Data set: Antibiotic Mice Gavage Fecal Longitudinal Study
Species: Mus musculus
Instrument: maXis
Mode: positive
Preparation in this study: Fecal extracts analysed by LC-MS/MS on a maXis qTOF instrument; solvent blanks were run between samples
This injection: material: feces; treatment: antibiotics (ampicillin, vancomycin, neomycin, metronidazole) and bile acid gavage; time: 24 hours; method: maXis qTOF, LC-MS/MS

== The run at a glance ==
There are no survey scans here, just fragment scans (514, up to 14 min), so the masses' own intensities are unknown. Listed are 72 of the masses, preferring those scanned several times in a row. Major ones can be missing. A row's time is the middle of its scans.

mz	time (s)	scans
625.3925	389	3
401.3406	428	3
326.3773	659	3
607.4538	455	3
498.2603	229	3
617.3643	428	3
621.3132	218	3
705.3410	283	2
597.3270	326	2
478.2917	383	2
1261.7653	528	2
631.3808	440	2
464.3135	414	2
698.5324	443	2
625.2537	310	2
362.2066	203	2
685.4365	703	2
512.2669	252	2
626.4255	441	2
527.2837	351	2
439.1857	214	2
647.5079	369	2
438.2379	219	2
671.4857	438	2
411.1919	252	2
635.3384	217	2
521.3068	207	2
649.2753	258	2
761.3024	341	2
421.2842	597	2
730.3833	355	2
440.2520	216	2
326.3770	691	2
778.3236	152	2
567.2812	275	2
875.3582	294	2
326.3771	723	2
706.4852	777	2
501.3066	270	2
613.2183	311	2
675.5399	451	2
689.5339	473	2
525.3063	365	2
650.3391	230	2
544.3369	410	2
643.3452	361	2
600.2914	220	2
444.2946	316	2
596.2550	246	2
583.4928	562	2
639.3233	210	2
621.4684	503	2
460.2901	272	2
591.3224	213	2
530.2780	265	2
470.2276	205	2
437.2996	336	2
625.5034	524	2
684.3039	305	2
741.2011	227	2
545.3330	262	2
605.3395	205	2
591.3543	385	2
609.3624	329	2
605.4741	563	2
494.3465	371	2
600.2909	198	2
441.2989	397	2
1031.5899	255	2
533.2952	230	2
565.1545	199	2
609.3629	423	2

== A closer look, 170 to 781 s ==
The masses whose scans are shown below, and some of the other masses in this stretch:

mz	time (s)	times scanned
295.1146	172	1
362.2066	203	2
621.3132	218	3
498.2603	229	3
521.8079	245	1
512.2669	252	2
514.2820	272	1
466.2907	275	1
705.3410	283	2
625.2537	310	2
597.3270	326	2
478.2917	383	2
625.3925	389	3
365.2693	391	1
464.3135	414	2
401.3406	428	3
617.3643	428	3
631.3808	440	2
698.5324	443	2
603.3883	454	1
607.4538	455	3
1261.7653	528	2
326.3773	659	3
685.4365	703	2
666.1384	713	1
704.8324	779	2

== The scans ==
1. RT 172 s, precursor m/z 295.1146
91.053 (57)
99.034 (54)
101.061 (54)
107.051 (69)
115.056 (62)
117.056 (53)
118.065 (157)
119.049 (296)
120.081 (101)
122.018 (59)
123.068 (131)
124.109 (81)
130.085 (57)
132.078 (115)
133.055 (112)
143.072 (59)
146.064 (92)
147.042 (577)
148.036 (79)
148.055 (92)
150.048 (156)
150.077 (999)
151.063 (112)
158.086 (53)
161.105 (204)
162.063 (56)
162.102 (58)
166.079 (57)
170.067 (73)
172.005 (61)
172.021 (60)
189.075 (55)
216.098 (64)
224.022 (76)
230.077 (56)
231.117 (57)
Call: Unassigned.

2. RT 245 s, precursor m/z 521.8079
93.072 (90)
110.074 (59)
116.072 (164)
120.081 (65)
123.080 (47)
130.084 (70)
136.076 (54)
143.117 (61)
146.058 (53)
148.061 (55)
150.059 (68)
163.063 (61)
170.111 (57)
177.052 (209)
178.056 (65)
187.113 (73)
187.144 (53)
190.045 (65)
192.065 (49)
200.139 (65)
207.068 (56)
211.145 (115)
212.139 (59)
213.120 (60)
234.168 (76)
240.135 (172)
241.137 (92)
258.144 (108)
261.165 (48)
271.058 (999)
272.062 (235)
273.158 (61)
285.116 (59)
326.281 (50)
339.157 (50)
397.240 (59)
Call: By mass alone: 136.076 C8H10NO+, 120.081 C8H10N+.

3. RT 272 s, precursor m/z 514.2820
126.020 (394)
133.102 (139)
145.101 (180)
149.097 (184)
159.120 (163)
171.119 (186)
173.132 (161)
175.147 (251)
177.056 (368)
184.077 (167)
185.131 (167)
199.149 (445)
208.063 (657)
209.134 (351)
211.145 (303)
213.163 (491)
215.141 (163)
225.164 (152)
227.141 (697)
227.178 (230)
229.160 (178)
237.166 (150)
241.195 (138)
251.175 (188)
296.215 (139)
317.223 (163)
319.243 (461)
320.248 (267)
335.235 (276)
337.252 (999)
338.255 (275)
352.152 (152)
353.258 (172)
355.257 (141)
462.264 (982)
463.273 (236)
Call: Ion formula C26H44NO7S+; adduct and structure open. This scan alone may not settle the call.

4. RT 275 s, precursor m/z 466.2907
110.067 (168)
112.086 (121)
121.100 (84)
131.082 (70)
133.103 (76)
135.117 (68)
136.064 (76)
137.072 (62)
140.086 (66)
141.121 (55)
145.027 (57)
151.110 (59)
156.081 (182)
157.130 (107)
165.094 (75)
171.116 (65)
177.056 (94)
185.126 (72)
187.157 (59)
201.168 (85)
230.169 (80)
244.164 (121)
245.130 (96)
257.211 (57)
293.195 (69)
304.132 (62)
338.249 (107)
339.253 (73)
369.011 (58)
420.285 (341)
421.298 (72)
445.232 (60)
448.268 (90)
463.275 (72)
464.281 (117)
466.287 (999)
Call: Mass differences fit CH2O2 to 420.285. By mass alone: 156.081 C11H10N+, 135.117 C10H15+, 121.100 C9H13+, 112.086 C5H10N3+.

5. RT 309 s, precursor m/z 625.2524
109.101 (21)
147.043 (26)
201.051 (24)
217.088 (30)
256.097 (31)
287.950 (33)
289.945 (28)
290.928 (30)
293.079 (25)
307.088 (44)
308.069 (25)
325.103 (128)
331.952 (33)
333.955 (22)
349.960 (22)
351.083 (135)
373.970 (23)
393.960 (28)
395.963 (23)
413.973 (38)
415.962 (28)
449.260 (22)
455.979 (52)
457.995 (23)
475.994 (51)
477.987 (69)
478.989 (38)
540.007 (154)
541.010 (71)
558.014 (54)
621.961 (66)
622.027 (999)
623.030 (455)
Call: Ion formula C36H37N2O8+; adduct and structure open. Some main peaks are unassigned, so the spectrum may be mixed.

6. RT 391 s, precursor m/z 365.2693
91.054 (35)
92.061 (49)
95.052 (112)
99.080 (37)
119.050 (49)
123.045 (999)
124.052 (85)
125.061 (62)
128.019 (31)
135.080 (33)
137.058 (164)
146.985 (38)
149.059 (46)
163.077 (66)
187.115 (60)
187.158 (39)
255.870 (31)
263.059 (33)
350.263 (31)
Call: Tentative formulas, best first: C22H37O4+, score 0.42. By mass alone: 123.045 C7H7O2+.

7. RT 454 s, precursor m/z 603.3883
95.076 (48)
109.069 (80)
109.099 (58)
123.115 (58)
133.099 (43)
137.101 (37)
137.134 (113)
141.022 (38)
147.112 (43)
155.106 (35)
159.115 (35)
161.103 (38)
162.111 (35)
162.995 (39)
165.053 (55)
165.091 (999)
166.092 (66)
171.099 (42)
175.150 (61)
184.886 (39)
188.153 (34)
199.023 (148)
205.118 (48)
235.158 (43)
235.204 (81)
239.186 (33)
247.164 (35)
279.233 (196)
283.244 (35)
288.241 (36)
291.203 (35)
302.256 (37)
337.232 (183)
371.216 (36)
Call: Tentative composition C35H55O8+. (p = 0.80). Likely class: Prenol lipids.
Peak assignments:
165.091 = C10H13O2+
199.023 = C8H7O6+

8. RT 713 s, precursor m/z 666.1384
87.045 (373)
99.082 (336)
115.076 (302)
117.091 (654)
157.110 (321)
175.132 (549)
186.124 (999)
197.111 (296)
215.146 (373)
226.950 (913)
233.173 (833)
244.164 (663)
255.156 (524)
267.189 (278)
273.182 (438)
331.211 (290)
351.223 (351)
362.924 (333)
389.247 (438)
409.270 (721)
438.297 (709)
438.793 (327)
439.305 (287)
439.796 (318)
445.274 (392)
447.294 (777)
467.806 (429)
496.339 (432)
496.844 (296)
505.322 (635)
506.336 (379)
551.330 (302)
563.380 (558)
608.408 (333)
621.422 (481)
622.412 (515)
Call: By mass alone: 117.091 C6H13O2+, 87.045 C4H7O2+.

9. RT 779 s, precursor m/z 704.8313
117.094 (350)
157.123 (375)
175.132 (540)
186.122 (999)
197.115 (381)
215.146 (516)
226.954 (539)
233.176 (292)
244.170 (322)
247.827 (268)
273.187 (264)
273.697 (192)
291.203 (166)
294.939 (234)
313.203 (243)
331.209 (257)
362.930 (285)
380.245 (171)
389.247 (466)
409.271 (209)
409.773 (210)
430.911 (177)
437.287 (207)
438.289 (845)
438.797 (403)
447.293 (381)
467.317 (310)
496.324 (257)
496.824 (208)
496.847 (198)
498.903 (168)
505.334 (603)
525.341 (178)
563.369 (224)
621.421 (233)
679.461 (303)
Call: By mass alone: 157.123 C9H17O2+.

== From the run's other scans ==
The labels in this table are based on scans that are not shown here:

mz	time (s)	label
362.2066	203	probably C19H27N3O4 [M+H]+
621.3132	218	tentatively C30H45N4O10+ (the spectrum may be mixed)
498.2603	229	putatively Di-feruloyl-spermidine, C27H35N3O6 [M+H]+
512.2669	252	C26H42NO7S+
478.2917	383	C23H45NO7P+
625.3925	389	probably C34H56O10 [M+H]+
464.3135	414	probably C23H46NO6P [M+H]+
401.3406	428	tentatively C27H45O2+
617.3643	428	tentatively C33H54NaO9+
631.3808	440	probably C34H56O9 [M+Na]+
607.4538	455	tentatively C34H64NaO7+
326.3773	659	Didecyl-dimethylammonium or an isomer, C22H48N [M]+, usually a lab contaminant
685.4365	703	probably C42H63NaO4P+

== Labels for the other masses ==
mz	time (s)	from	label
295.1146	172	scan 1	unknown
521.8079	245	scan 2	unknown
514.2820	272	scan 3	probably C26H44NO7S+
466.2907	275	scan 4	unknown
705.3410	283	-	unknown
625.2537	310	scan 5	probably C36H37N2O8+ (the spectrum may be mixed)
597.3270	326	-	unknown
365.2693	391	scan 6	unknown
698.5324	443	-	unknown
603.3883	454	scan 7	tentatively C35H55O8+
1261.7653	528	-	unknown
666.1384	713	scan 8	unknown
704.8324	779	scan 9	unknown